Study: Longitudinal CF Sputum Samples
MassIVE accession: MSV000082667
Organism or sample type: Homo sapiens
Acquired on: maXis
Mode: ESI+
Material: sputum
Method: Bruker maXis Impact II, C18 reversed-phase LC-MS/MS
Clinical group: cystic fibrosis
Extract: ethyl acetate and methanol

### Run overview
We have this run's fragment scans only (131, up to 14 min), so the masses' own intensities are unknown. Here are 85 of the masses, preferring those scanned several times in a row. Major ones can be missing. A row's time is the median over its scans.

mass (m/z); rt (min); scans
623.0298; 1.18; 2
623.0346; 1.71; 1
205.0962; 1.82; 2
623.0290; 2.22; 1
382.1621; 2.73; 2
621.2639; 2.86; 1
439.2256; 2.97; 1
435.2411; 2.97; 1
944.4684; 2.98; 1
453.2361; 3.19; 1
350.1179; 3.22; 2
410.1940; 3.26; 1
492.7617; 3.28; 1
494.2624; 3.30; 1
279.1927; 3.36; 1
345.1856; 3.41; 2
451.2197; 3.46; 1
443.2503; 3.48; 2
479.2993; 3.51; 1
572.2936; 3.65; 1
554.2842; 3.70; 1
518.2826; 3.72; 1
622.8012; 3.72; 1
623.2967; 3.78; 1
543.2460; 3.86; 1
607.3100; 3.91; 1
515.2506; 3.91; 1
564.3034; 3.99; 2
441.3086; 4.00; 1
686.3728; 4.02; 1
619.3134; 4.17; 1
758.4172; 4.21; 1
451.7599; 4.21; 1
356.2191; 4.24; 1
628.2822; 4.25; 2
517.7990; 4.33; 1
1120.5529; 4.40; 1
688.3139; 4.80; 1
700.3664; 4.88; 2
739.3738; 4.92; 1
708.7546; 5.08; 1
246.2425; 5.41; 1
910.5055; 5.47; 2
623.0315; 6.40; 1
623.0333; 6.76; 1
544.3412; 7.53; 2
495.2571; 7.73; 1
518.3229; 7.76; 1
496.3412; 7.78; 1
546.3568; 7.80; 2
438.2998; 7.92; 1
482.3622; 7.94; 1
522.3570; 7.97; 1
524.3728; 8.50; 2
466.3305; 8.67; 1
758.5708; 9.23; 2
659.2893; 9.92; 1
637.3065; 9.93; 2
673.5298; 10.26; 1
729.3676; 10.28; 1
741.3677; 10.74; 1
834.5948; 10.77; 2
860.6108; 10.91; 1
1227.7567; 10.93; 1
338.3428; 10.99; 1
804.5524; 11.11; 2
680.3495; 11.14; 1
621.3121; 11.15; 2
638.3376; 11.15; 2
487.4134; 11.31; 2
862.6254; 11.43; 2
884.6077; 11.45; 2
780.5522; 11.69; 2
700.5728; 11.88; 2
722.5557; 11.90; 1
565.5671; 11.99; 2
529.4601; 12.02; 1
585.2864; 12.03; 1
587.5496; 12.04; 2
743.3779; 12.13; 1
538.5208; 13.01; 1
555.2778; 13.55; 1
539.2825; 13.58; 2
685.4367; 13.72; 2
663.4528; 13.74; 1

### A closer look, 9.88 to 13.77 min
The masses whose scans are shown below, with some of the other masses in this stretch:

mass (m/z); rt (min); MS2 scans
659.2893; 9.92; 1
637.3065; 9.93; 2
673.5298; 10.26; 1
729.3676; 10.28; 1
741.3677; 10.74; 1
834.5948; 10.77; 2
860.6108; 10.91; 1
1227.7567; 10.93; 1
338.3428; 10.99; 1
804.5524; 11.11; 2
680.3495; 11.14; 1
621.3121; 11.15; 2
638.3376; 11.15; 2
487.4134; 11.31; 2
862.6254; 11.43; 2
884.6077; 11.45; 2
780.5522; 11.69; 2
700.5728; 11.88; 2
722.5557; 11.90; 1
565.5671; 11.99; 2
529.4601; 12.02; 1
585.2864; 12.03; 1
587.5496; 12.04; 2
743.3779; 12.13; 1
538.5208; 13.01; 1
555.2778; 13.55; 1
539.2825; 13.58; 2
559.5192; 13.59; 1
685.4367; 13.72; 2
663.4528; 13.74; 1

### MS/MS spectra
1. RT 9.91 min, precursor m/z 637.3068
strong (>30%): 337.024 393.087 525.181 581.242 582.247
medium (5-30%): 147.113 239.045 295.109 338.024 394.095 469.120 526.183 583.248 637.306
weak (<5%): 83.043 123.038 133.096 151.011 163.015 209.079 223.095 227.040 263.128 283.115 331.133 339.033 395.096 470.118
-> Best ion formula, uncertain: C33H51O8P2+.
Peak assignments: 163.015 C5H8O4P+ | 393.087 C15H23O8P2+ | 469.120 C21H27O8P2+ (C12H24 lost) | 525.181 C25H35O8P2+ (C8H16 lost) | 581.242 C29H43O8P2+ (C4H8 lost) | 637.306 precursor
Candidates for C33H50O8P2 [M+H]+, with the chance of each: CC(C)(C)c1ccc(OP2(=O)OCC3(CO2)COP(=O)(Oc2ccc(C(C)(C)C)cc2C(C)(C)C)OC3)c(C(C)(C)C)c1, p=0.43 | not listed, p=0.57

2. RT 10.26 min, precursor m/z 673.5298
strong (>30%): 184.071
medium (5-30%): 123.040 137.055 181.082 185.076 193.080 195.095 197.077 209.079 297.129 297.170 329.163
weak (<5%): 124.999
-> [M+H]+ of SM 32:2;O2, C37H73N2O6P (rule-based lipid annotation).
Peak assignments: 184.071 C5H15NO4P+

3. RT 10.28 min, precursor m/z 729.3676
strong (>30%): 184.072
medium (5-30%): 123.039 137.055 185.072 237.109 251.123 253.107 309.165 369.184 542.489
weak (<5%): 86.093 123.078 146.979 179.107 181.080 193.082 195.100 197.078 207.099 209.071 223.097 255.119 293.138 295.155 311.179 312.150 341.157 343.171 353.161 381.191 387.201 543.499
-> Not annotated.

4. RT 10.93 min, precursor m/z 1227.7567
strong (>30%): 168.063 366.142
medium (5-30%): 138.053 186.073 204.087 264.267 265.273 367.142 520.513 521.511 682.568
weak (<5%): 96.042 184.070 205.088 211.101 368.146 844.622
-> Tentatively CCCCCCCCCCCCCC=CC(O)C(COC1OC(CO)C(OC2OC(CO)C(OC3OC(CO)C(O)C(O)C3NC(C)=O)C(OC3OC(CO)C(O)C(O)C3O)C2O)C(O)C1O)NC(=O)CCCCCCCCCCCCCCC or a related isomer (C60H110N2O23, [M+H]+).
Peak assignments: 168.063 C8H10NO3+ | 204.087 C8H14NO5+ | 264.267 C18H34N+ | 367.142 C24H19N2O2+

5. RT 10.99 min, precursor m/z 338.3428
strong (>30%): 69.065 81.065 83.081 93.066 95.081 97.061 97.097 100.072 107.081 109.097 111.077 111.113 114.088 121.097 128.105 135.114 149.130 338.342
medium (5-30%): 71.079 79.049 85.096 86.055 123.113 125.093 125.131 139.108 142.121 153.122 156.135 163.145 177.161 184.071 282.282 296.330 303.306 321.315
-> Composition C22H44NO+; not identified further. Some main peaks are unassigned, so the spectrum may be mixed.

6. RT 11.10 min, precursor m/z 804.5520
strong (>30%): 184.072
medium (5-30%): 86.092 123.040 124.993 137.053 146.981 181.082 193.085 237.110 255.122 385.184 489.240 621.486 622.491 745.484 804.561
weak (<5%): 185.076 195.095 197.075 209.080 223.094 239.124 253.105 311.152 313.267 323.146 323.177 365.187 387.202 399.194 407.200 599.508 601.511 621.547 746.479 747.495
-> Ion C46H79NO8P+, likely [M+H]+ of C46H78NO8P; structure open.
Peak assignments: 184.072 C5H15NO4P+ | 193.085 C11H13O3+ | 223.094 C12H15O4+ | 237.110 C13H17O4+ | 253.105 C13H17O5+ | 255.122 C13H19O5+ | 489.240 C27H38O6P+ | 745.484 C43H70O8P+ (C3H9N lost) | 746.479 C42H69NO8P+ (C4H10 lost) | 804.561 precursor

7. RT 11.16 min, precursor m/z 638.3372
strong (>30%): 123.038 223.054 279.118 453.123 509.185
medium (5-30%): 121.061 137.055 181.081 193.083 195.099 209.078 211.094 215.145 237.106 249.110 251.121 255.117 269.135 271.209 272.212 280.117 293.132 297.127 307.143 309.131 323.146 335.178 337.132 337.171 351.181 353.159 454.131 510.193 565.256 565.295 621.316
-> [M+NH4]+ of C33H50O7P2; best candidate, uncertain: CC(C)(C)c1ccc(OP2OCC3(CO2)COP(=O)(Oc2ccc(C(C)(C)C)cc2C(C)(C)C)OC3)c(C(C)(C)C)c1. A better scan would help confirm this.
Peak assignments: 195.099 C11H15O3+ | 211.094 C11H15O4+ | 249.110 C14H17O4+ | 255.117 C20H15+ | 279.118 C22H15+ | 453.123 C21H27O7P2+ (C12H27N lost) | 509.185 C25H35O7P2+ (C8H19N lost)
Candidates for C33H50O7P2 [M+NH4]+, with the chance of each: CC(C)(C)c1ccc(OP2OCC3(CO2)COP(=O)(Oc2ccc(C(C)(C)C)cc2C(C)(C)C)OC3)c(C(C)(C)C)c1, p=0.50 | not listed, p=0.50

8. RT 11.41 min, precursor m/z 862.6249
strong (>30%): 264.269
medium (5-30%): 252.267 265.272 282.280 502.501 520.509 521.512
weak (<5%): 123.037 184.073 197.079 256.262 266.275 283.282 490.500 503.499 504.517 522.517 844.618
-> C46H87NO13, seen as [M+H]+: Hex2Cer 18:1;O2/16:0.
Peak assignments: 252.267 C17H34N+ | 256.262 C16H34NO+ | 264.269 C18H34N+ | 282.280 C18H36NO+ | 490.500 C33H64NO+ | 502.501 C34H64NO+ | 504.517 C34H66NO+ | 520.509 C34H66NO2+ | 844.618 C46H86NO12+ (H2O lost)

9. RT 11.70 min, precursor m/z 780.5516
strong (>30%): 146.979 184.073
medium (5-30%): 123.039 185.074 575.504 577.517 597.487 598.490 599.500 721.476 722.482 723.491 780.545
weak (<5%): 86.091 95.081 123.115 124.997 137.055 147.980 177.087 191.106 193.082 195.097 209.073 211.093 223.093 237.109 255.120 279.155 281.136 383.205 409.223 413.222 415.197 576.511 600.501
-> Best ion formula, uncertain: C42H80NNaO8P+. Likely class: Glycerophospholipids.
Peak assignments: 721.476 C39H71NaO8P+ (C3H9N lost) | 723.491 C39H73NaO8P+ (C3H7N lost) | 780.545 precursor

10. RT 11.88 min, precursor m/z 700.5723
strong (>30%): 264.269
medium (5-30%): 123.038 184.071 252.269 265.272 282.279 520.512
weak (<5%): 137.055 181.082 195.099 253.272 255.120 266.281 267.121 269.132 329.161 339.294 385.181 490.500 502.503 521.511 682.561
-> HexCer 18:1;O2/16:0, C40H77NO8, [M+H]+; hexosylceramide by its class-specific fragments. Double-bond positions are not determined.
Peak assignments: 252.269 C17H34N+ | 264.269 C18H34N+ | 282.279 C18H36NO+

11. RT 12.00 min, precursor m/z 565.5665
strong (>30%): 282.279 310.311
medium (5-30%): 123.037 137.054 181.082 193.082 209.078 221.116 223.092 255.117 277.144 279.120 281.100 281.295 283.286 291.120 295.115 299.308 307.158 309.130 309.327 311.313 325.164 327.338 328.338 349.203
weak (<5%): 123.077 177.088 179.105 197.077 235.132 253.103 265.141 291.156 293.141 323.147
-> Best ion formula, uncertain: C36H73N2O2+.
Peak assignments: 179.105 C11H15O2+ | 281.295 C18H37N2+ | 282.279 C18H36NO+ | 309.327 C20H41N2+ | 310.311 C20H40NO+ | 327.338 C20H43N2O+
Candidates for C36H72N2O2 [M+H]+, with the chance of each: N-[2-(hexadecanoylamino)ethyl]octadecanamide, CCCCCCCCCCCCCCCCCC(=O)NCCNC(=O)CCCCCCCCCCCCCCC, p=0.23 | N-[4-(hexadecanoylamino)butyl]hexadecanamide, CCCCCCCCCCCCCCCC(=O)NCCCCNC(=O)CCCCCCCCCCCCCCC, p=0.07 | not listed, p=0.70

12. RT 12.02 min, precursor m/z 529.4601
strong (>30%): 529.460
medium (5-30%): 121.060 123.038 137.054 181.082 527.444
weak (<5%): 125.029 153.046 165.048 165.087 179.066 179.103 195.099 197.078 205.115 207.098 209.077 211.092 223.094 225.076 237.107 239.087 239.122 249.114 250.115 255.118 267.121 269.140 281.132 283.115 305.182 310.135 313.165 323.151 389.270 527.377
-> Best ion formula, uncertain: C33H62NaO3+. Another ion of the same compound would help confirm this.

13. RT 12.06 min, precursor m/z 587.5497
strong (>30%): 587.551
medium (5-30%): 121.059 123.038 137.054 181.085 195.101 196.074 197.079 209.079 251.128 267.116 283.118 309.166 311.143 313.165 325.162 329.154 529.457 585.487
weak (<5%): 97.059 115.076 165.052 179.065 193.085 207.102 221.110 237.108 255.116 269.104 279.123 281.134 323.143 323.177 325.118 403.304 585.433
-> Best ion formula, uncertain: C36H72N2NaO2+. Another ion of the same compound would help confirm this.

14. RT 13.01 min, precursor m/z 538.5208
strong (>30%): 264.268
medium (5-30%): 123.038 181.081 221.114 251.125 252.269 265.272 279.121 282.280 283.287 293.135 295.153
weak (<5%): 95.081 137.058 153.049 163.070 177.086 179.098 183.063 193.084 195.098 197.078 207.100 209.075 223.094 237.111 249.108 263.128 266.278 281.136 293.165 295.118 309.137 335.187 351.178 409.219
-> Lipid: Cer 18:1;O2/16:0 (C34H67NO3, [M+H]+). Double-bond positions are not determined.
Peak assignments: 137.058 C8H9O2+ | 252.269 C17H34N+ | 264.268 C18H34N+ | 282.280 C18H36NO+

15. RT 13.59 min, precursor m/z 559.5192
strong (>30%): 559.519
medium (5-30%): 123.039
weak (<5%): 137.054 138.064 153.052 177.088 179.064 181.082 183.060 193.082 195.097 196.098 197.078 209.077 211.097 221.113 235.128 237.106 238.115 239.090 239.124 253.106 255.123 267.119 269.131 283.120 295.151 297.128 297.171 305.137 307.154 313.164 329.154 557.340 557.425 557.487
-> Best ion formula, uncertain: C34H68N2NaO2+. Another ion of the same compound would help confirm this.

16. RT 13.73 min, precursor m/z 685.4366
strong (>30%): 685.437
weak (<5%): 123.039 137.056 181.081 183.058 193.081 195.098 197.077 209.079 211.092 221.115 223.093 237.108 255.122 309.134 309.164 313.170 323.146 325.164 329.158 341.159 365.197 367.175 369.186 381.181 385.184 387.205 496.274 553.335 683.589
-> Best ion formula, uncertain: C42H63NaO4P+. Another ion of the same compound would help confirm this.

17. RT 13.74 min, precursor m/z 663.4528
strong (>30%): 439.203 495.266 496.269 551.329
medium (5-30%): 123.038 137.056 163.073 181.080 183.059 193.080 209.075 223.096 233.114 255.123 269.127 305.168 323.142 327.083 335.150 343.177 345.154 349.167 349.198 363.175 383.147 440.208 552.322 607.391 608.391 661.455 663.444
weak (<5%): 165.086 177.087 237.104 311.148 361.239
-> Tentatively Tris(2,4-di-tert-butylphenyl)phosphate, CC(C)(C)c1ccc(OP(=O)(Oc2ccc(C(C)(C)C)cc2C(C)(C)C)Oc2ccc(C(C)(C)C)cc2C(C)(C)C)c(C(C)(C)C)c1 or a related isomer (C42H63O4P, [M+H]+).
Peak assignments: 269.127 C14H22O3P+ | 363.175 C27H23O+ | 439.203 C26H32O4P+ | 495.266 C30H40O4P+ (C12H24 lost) | 551.329 C34H48O4P+ (C8H16 lost) | 607.391 C38H56O4P+ (C4H8 lost)
Candidates for C42H63O4P [M+H]+, with the chance of each: Tris(2,4-di-tert-butylphenyl)phosphate, CC(C)(C)c1ccc(OP(=O)(Oc2ccc(C(C)(C)C)cc2C(C)(C)C)Oc2ccc(C(C)(C)C)cc2C(C)(C)C)c(C(C)(C)C)c1, p=0.38 | not listed, p=0.62

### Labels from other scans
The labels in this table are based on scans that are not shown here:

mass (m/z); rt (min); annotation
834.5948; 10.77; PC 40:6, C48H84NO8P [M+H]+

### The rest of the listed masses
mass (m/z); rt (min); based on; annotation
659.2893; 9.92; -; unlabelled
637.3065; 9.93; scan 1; tentatively C33H51O8P2+
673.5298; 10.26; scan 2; SM 32:2;O2, C37H73N2O6P [M+H]+
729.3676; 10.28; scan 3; unlabelled
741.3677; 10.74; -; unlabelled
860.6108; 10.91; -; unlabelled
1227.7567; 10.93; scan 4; tentatively CCCCCCCCCCCCCC=CC(O)C(COC1OC(CO)C(OC2OC(CO)C(OC3OC(CO)C(O)C(O)C3NC(C)=O)C(OC3OC(CO)C(O)C(O)C3O)C2O)C(O)C1O)NC(=O)CCCCCCCCCCCCCCC or an isomer, C60H110N2O23 [M+H]+
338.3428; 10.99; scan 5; probably C22H44NO+ (the spectrum may be mixed)
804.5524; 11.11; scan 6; probably C46H78NO8P [M+H]+
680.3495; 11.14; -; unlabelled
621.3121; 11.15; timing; probably [M+H]+ of the molecule that gives 638.3376 (C33H50O7P2), usually a lab contaminant
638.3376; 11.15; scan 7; tentatively CC(C)(C)c1ccc(OP2OCC3(CO2)COP(=O)(Oc2ccc(C(C)(C)C)cc2C(C)(C)C)OC3)c(C(C)(C)C)c1, C33H50O7P2 [M+NH4]+, usually a lab contaminant
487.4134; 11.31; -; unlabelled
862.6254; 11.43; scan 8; putatively Hex2Cer 18:1;O2/16:0, C46H87NO13 [M+H]+
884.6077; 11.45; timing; probably [M+Na]+ of the molecule that gives 862.6254 (putatively Hex2Cer 18:1;O2/16:0)
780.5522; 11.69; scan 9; tentatively C42H80NNaO8P+
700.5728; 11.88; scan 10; HexCer 18:1;O2/16:0, C40H77NO8 [M+H]+
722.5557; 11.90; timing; probably [M+Na]+ of the molecule that gives 700.5728 (HexCer 18:1;O2/16:0)
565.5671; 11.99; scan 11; tentatively C36H73N2O2+
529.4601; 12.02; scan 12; tentatively C33H62NaO3+
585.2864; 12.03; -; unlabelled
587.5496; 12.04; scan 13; tentatively C36H72N2NaO2+
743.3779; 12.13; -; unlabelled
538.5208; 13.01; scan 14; Cer 18:1;O2/16:0, C34H67NO3 [M+H]+
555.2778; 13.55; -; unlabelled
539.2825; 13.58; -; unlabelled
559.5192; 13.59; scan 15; tentatively C34H68N2NaO2+
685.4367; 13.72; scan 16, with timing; probably [M+Na]+ of the molecule that gives 663.4528 (tentatively Tris(2,4-di-tert-butylphenyl)phosphate or an isomer), usually a lab contaminant
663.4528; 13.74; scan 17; tentatively Tris(2,4-di-tert-butylphenyl)phosphate or an isomer, C42H63O4P [M+H]+, usually a lab contaminant

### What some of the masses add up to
- At 11.15 min, 2 masses probably come from one molecule, tentatively CC(C)(C)c1ccc(OP2OCC3(CO2)COP(=O)(Oc2ccc(C(C)(C)C)cc2C(C)(C)C)OC3)c(C(C)(C)C)c1 (C33H50O7P2), usually a lab contaminant: 638.3376 [M+NH4]+ and 621.3121 [M+H]+.
- At 11.43 min, 2 masses probably come from one molecule, putatively Hex2Cer 18:1;O2/16:0 (C46H87NO13): 862.6254 [M+H]+ and 884.6077 [M+Na]+.
- At 11.88 min, 2 masses probably come from one molecule, HexCer 18:1;O2/16:0 (C40H77NO8): 700.5728 [M+H]+ and 722.5557 [M+Na]+.
- At 13.74 min, 2 masses probably come from one molecule, tentatively Tris(2,4-di-tert-butylphenyl)phosphate or an isomer (C42H63O4P), usually a lab contaminant: 663.4528 [M+H]+ and 685.4367 [M+Na]+.